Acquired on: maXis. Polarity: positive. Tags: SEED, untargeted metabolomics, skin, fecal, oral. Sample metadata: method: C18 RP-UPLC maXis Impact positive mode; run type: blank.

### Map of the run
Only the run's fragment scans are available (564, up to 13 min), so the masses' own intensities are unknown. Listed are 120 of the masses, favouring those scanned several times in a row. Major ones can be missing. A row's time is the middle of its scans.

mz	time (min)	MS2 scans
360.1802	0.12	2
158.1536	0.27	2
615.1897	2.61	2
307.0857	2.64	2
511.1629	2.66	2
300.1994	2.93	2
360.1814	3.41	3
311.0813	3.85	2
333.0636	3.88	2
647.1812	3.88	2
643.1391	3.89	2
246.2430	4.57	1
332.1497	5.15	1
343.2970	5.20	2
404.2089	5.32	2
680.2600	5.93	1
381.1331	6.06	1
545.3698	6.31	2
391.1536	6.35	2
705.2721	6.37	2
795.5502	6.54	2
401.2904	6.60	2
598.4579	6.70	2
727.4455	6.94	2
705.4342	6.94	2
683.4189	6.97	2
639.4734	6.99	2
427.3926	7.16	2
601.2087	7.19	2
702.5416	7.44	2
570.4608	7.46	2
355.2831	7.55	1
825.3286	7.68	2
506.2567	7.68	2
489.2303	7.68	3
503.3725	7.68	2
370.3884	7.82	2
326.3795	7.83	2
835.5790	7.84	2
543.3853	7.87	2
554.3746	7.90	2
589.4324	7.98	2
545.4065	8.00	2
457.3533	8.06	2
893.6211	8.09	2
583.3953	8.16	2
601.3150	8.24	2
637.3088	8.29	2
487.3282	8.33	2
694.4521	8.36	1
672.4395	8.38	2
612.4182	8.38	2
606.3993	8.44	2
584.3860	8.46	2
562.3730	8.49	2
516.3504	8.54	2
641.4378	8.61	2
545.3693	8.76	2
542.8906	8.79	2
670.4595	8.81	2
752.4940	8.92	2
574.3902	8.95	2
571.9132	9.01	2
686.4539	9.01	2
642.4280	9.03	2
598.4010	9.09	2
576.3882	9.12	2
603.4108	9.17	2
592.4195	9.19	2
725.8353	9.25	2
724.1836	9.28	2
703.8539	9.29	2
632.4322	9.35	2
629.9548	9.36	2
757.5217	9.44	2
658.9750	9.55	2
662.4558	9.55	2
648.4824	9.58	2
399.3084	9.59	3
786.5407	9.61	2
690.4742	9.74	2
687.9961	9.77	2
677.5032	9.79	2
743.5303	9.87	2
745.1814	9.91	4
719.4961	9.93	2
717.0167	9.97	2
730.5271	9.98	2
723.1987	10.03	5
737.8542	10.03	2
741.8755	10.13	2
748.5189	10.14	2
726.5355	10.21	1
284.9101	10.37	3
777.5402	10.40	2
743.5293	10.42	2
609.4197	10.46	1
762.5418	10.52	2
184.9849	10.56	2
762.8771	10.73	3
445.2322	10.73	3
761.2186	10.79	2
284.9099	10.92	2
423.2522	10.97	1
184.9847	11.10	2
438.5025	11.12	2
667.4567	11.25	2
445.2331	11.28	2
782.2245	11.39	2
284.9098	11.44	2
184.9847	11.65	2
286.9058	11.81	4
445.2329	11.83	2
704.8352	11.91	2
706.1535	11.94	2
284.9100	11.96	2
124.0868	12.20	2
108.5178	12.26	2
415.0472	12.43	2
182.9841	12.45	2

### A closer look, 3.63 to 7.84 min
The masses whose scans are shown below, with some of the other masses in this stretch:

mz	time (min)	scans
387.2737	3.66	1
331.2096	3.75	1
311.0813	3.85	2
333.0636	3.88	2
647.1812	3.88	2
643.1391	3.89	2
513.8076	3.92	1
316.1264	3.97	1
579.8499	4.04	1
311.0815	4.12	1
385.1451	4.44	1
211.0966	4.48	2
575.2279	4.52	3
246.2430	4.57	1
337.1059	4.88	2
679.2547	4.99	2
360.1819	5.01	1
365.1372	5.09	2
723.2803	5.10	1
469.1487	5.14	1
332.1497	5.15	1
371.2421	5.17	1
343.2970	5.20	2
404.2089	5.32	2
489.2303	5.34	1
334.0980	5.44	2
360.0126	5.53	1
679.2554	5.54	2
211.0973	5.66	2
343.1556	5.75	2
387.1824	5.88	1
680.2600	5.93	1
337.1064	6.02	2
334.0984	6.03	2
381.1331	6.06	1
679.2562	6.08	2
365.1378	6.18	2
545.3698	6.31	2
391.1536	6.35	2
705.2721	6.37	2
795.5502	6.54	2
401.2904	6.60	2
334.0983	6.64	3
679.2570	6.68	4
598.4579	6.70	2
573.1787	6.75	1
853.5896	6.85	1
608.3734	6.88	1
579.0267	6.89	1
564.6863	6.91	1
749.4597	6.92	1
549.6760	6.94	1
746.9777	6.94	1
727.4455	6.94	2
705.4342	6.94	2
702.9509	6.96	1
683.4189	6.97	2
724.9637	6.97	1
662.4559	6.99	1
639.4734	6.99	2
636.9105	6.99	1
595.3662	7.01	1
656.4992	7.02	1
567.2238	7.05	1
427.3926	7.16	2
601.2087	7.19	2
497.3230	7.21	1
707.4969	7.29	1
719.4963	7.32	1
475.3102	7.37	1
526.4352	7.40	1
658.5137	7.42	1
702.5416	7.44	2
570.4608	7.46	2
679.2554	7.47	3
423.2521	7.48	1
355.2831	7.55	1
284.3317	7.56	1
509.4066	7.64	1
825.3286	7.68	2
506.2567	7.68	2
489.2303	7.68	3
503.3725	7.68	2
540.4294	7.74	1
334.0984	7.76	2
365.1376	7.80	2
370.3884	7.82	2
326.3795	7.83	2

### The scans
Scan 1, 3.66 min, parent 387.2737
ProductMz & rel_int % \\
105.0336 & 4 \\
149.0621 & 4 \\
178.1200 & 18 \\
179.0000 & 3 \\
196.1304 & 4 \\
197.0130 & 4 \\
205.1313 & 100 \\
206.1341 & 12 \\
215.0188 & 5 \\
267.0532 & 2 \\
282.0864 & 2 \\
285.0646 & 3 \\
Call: Composition C20H36N4NaO2+; not identified further. Estimated probability 0.98.
Annotated peaks: 178.1200 C9H17NNaO+; 205.1313 C10H18N2NaO+

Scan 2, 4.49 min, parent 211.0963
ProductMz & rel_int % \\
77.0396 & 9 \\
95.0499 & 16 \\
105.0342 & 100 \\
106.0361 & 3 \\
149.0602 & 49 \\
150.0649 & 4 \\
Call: Likely 2-(2-Hydroxyethoxy)ethyl benzoate, O=C(OCCOCCO)c1ccccc1 (C11H14O4, [M+H]+). Estimated probability 0.75. Class: Benzene and substituted derivatives.
Candidates for C11H14O4 [M+H]+, with the chance of each: 2-(2-Hydroxyethoxy)ethyl benzoate, O=C(OCCOCCO)c1ccccc1, p=75%; not listed, p=25%
Annotated peaks: 77.0396 C6H5+ phenyl; 95.0499 C6H7O+; 105.0342 C7H5O+ benzoyl; 149.0602 C9H9O2+ (loss of C2H6O2)

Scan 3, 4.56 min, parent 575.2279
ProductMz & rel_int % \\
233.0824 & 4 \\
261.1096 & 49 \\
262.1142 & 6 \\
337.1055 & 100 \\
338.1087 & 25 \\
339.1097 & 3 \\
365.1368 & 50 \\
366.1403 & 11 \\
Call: Likely formula C31H36O9 ([M+Na]+, ion C31H36NaO9+). Estimated probability 0.80.
Annotated peaks: 233.0824 C13H13O4+

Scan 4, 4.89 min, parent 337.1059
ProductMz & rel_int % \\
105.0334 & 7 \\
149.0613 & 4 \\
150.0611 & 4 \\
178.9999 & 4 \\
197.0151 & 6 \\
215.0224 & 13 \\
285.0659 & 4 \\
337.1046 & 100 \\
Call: Best ion formula, uncertain: C18H18NaO5+.

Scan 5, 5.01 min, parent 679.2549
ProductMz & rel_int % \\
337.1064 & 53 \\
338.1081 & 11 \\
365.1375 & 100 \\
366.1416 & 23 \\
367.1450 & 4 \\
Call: Candidate ion formulas, none certain: C40H39O10+ 0.17. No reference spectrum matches.

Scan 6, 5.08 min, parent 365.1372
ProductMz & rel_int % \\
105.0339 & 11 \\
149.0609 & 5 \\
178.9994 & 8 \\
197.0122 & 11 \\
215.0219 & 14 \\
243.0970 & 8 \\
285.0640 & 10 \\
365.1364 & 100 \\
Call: Best ion formula, uncertain: C20H22NaO5+. This scan alone may not settle the call.

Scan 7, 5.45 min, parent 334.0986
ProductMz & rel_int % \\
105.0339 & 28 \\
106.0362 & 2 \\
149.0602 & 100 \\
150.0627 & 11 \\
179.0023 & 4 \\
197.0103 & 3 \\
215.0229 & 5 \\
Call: No confident formula. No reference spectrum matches.

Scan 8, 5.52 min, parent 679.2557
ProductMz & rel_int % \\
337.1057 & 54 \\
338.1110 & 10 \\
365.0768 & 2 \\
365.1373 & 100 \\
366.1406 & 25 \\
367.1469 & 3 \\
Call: Candidate ion formulas, none certain: C40H39O10+ 0.22. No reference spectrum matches.

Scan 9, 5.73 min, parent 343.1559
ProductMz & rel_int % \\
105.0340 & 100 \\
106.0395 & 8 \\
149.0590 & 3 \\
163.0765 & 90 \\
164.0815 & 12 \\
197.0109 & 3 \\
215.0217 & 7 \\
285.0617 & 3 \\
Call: Tentatively Di(propylene glycol) dibenzoate, CC(COCC(C)OC(=O)c1ccccc1)OC(=O)c1ccccc1 (C20H22O5, [M+H]+). Estimated probability 0.60. Class: Benzene and substituted derivatives.
Candidates for C20H22O5 [M+H]+, with the chance of each: Di(propylene glycol) dibenzoate, CC(COCC(C)OC(=O)c1ccccc1)OC(=O)c1ccccc1, p=60%; 2-(2-benzoyloxypropoxy)propyl benzoate, CC(COC(=O)c1ccccc1)OCC(C)OC(=O)c1ccccc1, p=11%; 3-(3-benzoyloxypropoxy)propyl benzoate, O=C(OCCCOCCCOC(=O)c1ccccc1)c1ccccc1, p=10%; 2-(1-benzoyloxypropan-2-yloxy)propyl benzoate, CC(COC(=O)c1ccccc1)OC(C)COC(=O)c1ccccc1, p=9%; not listed, p=10%
Annotated peaks: 105.0340 C7H5O+; 163.0765 C10H11O2+

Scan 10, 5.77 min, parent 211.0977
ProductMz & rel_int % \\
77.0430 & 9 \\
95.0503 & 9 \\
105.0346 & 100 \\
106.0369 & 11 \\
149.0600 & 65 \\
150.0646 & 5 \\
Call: Likely 2-(2-Hydroxyethoxy)ethyl benzoate, O=C(OCCOCCO)c1ccccc1 (C11H14O4, [M+H]+). Estimated probability 0.75. Class: Benzene and substituted derivatives.
Candidates for C11H14O4 [M+H]+, with the chance of each: 2-(2-Hydroxyethoxy)ethyl benzoate, O=C(OCCOCCO)c1ccccc1, p=75%; not listed, p=25%
Annotated peaks: 95.0503 C6H7O+; 105.0346 C7H5O+ benzoyl; 149.0600 C9H9O2+ (loss of C2H6O2)

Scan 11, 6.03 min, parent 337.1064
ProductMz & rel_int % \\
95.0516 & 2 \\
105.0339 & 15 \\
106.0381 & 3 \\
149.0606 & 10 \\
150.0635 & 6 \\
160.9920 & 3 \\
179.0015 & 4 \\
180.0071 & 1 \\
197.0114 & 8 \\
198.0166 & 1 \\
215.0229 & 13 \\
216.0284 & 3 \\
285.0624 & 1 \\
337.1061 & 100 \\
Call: Likely Diethylene glycol dibenzoate, O=C(OCCOCCOC(=O)c1ccccc1)c1ccccc1 (C18H18O5, [M+Na]+).

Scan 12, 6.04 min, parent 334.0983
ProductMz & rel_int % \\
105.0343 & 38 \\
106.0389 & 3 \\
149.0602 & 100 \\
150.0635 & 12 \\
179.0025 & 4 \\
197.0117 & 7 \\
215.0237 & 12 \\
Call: No confident formula. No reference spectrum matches.

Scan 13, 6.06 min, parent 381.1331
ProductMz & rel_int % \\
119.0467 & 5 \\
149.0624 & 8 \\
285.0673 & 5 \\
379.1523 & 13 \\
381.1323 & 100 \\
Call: Composition C20H22NaO6+; not identified further. Another ion of the same compound would help confirm this.

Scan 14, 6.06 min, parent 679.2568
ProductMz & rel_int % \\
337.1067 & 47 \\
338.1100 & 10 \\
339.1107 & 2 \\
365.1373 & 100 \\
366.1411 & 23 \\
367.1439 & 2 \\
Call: Candidate ion formulas, none certain: C31H44NaO15+ 0.09. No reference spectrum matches.

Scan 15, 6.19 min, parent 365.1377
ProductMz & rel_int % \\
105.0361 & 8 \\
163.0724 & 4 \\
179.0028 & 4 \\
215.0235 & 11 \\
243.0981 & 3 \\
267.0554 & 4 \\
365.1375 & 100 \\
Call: Best ion formula, uncertain: C20H22NaO5+. This scan alone may not settle the call.

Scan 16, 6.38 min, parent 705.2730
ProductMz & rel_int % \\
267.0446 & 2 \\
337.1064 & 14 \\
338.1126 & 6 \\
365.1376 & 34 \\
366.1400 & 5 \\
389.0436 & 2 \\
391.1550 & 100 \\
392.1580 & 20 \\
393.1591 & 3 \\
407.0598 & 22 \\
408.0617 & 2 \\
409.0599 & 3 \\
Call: Candidate ion formulas, none certain: C42H41O10+ 0.15. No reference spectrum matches.

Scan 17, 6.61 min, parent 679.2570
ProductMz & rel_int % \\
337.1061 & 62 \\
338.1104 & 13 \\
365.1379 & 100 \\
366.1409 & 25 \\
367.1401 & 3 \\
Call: Candidate ion formulas, none certain: C40H39O10+ 0.11. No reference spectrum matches.

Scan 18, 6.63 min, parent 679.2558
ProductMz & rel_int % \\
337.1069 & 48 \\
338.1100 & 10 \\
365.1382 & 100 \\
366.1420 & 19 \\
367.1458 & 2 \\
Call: Candidate ion formulas, none certain: C33H43O15+ 0.19; C28H43N2O17+ 0.11; C40H39O10+ 0.11. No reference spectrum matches.

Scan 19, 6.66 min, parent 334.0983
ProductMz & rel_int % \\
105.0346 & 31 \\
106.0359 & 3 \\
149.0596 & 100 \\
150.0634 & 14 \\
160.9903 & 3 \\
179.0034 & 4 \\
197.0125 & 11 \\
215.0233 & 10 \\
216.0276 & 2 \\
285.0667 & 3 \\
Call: No confident formula. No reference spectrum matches.

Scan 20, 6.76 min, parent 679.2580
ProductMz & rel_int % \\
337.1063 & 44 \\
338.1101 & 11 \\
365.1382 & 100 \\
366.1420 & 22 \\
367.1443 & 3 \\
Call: Candidate ion formulas, none certain: C31H44NaO15+ 0.10; C28H43N2O17+ 0.09. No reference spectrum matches.

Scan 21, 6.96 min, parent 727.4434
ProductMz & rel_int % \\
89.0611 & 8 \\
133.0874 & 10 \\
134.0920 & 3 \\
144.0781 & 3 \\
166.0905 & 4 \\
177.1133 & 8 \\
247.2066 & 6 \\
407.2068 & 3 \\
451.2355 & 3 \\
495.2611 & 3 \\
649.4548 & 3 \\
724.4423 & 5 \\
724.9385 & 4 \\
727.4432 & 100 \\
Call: By mass alone: 89.0611 C4H9O2+. No confident formula. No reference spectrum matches.

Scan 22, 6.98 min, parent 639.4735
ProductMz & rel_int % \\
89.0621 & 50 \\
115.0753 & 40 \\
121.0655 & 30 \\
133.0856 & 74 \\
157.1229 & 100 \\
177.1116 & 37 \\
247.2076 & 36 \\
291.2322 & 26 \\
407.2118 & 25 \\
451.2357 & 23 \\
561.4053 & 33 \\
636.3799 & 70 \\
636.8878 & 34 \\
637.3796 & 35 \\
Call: No confident formula. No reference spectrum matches.

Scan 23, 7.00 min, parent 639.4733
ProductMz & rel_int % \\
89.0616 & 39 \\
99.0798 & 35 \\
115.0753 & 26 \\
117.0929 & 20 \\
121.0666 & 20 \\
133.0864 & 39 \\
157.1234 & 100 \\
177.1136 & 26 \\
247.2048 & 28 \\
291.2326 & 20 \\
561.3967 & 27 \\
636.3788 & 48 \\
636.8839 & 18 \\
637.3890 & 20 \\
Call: By mass alone: 117.0929 C6H13O2+, 89.0616 C4H9O2+. No confident formula. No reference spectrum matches.

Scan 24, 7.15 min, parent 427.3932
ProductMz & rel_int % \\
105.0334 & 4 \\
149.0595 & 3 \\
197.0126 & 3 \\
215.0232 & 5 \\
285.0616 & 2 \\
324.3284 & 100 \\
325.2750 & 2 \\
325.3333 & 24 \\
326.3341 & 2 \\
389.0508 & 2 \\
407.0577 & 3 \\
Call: [M+H]+ of C25H50N2O3; a weak lead is carboxymethyl-dimethyl-[3-(octadecanoylamino)propyl]azanium, CCCCCCCCCCCCCCCCCC(=O)NCCC[N+](C)(C)CC(=O)[O-] or something close to it. Estimated probability 0.68.
Annotated peaks: 105.0334 C7H5O+; 324.3284 C21H42NO+

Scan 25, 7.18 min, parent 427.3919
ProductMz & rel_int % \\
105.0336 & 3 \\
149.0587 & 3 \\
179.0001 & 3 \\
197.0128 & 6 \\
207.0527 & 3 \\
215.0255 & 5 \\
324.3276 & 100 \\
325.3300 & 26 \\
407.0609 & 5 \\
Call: [M+H]+ of C25H50N2O3; a weak lead is carboxymethyl-dimethyl-[3-(octadecanoylamino)propyl]azanium, CCCCCCCCCCCCCCCCCC(=O)NCCC[N+](C)(C)CC(=O)[O-] or something close to it. Estimated probability 0.60.
Annotated peaks: 324.3276 C21H42NO+

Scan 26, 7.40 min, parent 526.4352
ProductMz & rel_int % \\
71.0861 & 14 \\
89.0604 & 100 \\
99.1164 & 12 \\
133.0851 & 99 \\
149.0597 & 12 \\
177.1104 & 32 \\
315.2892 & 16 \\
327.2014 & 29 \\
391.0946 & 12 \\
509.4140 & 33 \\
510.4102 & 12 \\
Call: Likely formula C27H56O8 ([M+NH4]+, ion C27H60NO8+). Estimated probability 0.94. Class: Organooxygen compounds.
Candidates for C27H56O8 [M+NH4]+, with the chance of each: CCCCCCCCCCCCCOCCOCCOCCOCCOCCOCCOCCO, p=19%; CCCCCCCCCCCC(C)OCCOCCOCCOCCOCCOCCOCCO (in silico), p=10%; not listed, p=71%
Annotated peaks: 71.0861 C5H11+; 99.1164 C7H15+; 149.0597 C9H9O2+; 327.2014 C14H31O8+

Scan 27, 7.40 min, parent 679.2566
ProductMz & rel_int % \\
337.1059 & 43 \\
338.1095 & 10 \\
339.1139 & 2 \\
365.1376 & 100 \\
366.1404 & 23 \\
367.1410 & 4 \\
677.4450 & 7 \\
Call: Candidate ion formulas, none certain: C33H43O15+ 0.26; C31H44NaO15+ 0.08. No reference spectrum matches.

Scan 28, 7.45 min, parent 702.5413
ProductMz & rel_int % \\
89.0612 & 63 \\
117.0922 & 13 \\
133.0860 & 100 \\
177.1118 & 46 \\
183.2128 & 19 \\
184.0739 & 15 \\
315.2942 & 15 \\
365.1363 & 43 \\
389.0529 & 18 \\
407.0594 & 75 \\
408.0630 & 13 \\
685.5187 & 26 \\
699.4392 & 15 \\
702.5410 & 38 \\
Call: Best ion formula, uncertain: C35H76NO12+. Estimated probability 0.63.
Candidates for C35H72O12 [M+NH4]+, with the chance of each: CCCCCCCCCCCCCOCCOCCOCCOCCOCCOCCOCCOCCOCCOCCOCCO, p=34%; CC(C)CCCCCCCCCCOCCOCCOCCOCCOCCOCCOCCOCCOCCOCCOCCO, p=4%; not listed, p=62%
Annotated peaks: 89.0612 C4H9O2+; 117.0922 C6H13O2+; 133.0860 C6H13O3+; 177.1118 C8H17O4+; 183.2128 C13H27+; 685.5187 C35H73O12+ (loss of NH3); 702.5410 C35H76NO12+ (precursor)

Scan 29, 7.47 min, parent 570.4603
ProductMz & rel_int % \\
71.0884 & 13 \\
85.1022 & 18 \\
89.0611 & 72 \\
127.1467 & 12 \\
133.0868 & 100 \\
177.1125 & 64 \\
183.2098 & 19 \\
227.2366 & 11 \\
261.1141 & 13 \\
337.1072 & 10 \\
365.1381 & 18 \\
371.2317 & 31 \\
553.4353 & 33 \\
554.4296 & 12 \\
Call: Likely formula C29H60O9 ([M+NH4]+, ion C29H64NO9+). Estimated probability 0.92. Class: Organooxygen compounds.
Candidates for C29H60O9 [M+NH4]+, with the chance of each: CCCCCCCCCCCCCOCCOCCOCCOCCOCCOCCOCCOCCO, p=33%; CC(C)CCCCCCCCCCOCCOCCOCCOCCOCCOCCOCCOCCO, p=7%; not listed, p=60%
Annotated peaks: 85.1022 C6H13+; 89.0611 C4H9O2+; 127.1467 C9H19+; 133.0868 C6H13O3+; 177.1125 C8H17O4+; 183.2098 C13H27+; 227.2366 C15H31O+; 371.2317 C16H35O9+; 553.4353 C29H61O9+ (loss of NH3); 554.4296 C28H60NO9+ (loss of CH4)

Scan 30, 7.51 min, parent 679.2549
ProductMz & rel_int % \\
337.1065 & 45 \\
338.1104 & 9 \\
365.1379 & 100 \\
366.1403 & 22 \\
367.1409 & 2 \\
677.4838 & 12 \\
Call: Candidate ion formulas, none certain: C40H39O10+ 0.15. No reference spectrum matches.

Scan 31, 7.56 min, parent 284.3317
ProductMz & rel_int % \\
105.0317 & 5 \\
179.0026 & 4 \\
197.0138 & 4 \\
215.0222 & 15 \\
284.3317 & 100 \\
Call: Best ion formula, uncertain: C19H42N+.

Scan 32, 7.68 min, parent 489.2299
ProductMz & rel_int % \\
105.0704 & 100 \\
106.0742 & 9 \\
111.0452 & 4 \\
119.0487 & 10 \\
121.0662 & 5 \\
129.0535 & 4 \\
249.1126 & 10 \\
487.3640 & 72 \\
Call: Best ion formula, uncertain: C30H33O6+. Another ion of the same compound would help confirm this. Estimated probability 0.82.
Annotated peaks: 105.0704 C8H9+; 119.0487 C8H7O+; 121.0662 C8H9O+; 249.1126 C14H17O4+

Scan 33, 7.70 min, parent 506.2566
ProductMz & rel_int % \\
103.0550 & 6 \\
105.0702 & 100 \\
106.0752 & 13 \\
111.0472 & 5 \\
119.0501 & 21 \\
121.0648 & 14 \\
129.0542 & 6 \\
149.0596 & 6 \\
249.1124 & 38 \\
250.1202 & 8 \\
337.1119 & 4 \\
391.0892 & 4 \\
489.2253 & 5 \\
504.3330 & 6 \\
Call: [M+NH4]+ of C30H32O6; a weak lead is Cc1ccc(C2OCC(C3OC(c4ccc(C)cc4)OC4COC(c5ccc(C)cc5)OC43)O2)cc1 or something close to it. Estimated probability 0.51.
Candidates for C30H32O6 [M+NH4]+, with the chance of each: Cc1ccc(C2OCC(C3OC(c4ccc(C)cc4)OC4COC(c5ccc(C)cc5)OC43)O2)cc1, p=19%; not listed, p=81%
Annotated peaks: 103.0550 C8H7+; 105.0702 C8H9+; 119.0501 C8H7O+; 121.0648 C8H9O+; 129.0542 C6H9O3+; 149.0596 C9H9O2+; 249.1124 C14H17O4+; 489.2253 C30H33O6+ (loss of NH3)

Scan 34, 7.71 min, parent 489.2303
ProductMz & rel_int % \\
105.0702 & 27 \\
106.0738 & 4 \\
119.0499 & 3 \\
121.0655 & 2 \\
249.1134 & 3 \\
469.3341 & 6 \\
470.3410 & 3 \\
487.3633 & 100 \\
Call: Comes out with scan 33, and the two masses fit one molecule, C30H32O6, as [M+NH4]+ there and [M+H]+ here. So this ion is probably C30H33O6+.

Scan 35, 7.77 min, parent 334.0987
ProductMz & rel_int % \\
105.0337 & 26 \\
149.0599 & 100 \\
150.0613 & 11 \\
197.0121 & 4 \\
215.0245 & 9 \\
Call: No confident formula. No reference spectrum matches.

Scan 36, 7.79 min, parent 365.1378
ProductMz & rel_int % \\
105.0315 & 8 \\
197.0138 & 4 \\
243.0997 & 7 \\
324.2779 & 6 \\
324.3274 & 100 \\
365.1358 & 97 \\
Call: Best ion formula, uncertain: C20H22NaO5+. This scan alone may not settle the call. Some main peaks are unassigned, so the spectrum may be mixed.

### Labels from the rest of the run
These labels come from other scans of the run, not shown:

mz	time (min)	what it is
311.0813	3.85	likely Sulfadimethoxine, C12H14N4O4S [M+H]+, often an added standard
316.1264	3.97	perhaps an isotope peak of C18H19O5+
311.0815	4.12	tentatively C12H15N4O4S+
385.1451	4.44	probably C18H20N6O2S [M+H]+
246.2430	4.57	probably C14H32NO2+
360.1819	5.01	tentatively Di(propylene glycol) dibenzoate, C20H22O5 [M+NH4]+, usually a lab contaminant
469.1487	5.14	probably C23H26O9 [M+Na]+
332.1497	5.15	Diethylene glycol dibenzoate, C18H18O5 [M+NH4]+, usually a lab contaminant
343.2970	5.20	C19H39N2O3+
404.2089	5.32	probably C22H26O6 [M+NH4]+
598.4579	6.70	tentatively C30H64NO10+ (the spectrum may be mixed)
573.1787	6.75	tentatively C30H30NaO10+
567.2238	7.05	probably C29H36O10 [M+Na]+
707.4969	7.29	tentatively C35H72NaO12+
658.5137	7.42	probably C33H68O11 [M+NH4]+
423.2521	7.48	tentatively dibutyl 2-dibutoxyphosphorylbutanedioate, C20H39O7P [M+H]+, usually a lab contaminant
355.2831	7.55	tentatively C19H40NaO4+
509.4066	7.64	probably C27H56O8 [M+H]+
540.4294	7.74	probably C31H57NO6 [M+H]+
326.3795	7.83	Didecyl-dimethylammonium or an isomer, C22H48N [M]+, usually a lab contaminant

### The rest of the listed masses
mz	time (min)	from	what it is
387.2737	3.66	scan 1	C20H36N4NaO2+
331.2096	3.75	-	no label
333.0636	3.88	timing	probably [M+Na]+ of the molecule that gives 311.0813 (likely Sulfadimethoxine), often an added standard
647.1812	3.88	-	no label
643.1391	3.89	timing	probably [2M+Na]+ of the molecule that gives 311.0813 (likely Sulfadimethoxine), often an added standard
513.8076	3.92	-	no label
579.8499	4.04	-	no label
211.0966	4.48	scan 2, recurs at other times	likely 2-(2-Hydroxyethoxy)ethyl benzoate, C11H14O4 [M+H]+, usually a lab contaminant (perhaps background, or a peak's tail)
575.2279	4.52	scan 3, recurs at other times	probably C31H36O9 [M+Na]+ (perhaps background, or a peak's tail)
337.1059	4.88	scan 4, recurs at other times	tentatively C18H18NaO5+ (perhaps background, or a peak's tail)
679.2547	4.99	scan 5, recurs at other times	no label (perhaps background, or a peak's tail)
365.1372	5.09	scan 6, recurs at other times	tentatively C20H22NaO5+ (perhaps background, or a peak's tail)
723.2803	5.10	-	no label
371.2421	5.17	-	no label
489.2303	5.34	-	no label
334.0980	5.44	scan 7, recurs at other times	no label (perhaps background, or a peak's tail)
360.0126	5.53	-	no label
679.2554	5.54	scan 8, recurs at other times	no label (perhaps background, or a peak's tail)
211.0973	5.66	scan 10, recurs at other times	likely 2-(2-Hydroxyethoxy)ethyl benzoate, C11H14O4 [M+H]+, usually a lab contaminant (perhaps background, or a peak's tail)
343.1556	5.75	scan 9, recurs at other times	tentatively Di(propylene glycol) dibenzoate, C20H22O5 [M+H]+, usually a lab contaminant (perhaps background, or a peak's tail)
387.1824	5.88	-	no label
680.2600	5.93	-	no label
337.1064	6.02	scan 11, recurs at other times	likely Diethylene glycol dibenzoate, C18H18O5 [M+Na]+, usually a lab contaminant (perhaps background, or a peak's tail)
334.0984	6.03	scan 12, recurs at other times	no label (perhaps background, or a peak's tail)
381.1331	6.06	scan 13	probably C20H22NaO6+
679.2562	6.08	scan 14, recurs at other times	no label (perhaps background, or a peak's tail)
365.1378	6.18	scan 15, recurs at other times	tentatively C20H22NaO5+ (perhaps background, or a peak's tail)
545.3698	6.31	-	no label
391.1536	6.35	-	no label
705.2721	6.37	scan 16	no label
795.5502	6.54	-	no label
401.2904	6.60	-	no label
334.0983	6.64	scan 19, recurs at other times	no label (perhaps background, or a peak's tail)
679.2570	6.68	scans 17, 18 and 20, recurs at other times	no label (perhaps background, or a peak's tail)
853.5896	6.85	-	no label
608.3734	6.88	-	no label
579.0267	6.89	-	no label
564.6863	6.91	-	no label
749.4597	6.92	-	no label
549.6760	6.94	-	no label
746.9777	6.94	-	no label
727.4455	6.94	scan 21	no label
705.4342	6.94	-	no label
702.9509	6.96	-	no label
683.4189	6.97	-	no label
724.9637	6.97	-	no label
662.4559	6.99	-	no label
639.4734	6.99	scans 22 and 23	no label
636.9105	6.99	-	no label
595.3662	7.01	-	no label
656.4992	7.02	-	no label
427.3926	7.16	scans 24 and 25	tentatively carboxymethyl-dimethyl-[3-(octadecanoylamino)propyl]azanium or an isomer, C25H50N2O3 [M+H]+, usually a lab contaminant
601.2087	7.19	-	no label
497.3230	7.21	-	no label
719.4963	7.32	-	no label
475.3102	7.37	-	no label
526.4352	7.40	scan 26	probably C27H56O8 [M+NH4]+
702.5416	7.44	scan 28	tentatively C35H76NO12+
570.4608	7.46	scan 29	probably C29H60O9 [M+NH4]+
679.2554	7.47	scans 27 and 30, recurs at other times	no label (perhaps background, or a peak's tail)
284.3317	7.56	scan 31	tentatively C19H42N+
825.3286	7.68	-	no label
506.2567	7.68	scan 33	tentatively Cc1ccc(C2OCC(C3OC(c4ccc(C)cc4)OC4COC(c5ccc(C)cc5)OC43)O2)cc1 or an isomer, C30H32O6 [M+NH4]+, usually a lab contaminant
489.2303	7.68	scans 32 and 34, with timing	probably [M+H]+ of the molecule that gives 506.2567 (C30H32O6), usually a lab contaminant
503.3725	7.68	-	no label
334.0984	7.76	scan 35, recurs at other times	no label (perhaps background, or a peak's tail)
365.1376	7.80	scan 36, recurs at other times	tentatively C20H22NaO5+ (the spectrum may be mixed) (perhaps background, or a peak's tail)
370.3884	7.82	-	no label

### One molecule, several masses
- At 3.85 min, 3 masses probably come from one molecule, likely Sulfadimethoxine (C12H14N4O4S), often an added standard: 311.0813 [M+H]+, 333.0636 [M+Na]+ and 643.1391 [2M+Na]+.
- At 7.68 min, 2 masses probably come from one molecule, tentatively Cc1ccc(C2OCC(C3OC(c4ccc(C)cc4)OC4COC(c5ccc(C)cc5)OC43)O2)cc1 or an isomer (C30H32O6), usually a lab contaminant: 506.2567 [M+NH4]+ and 489.2303 [M+H]+.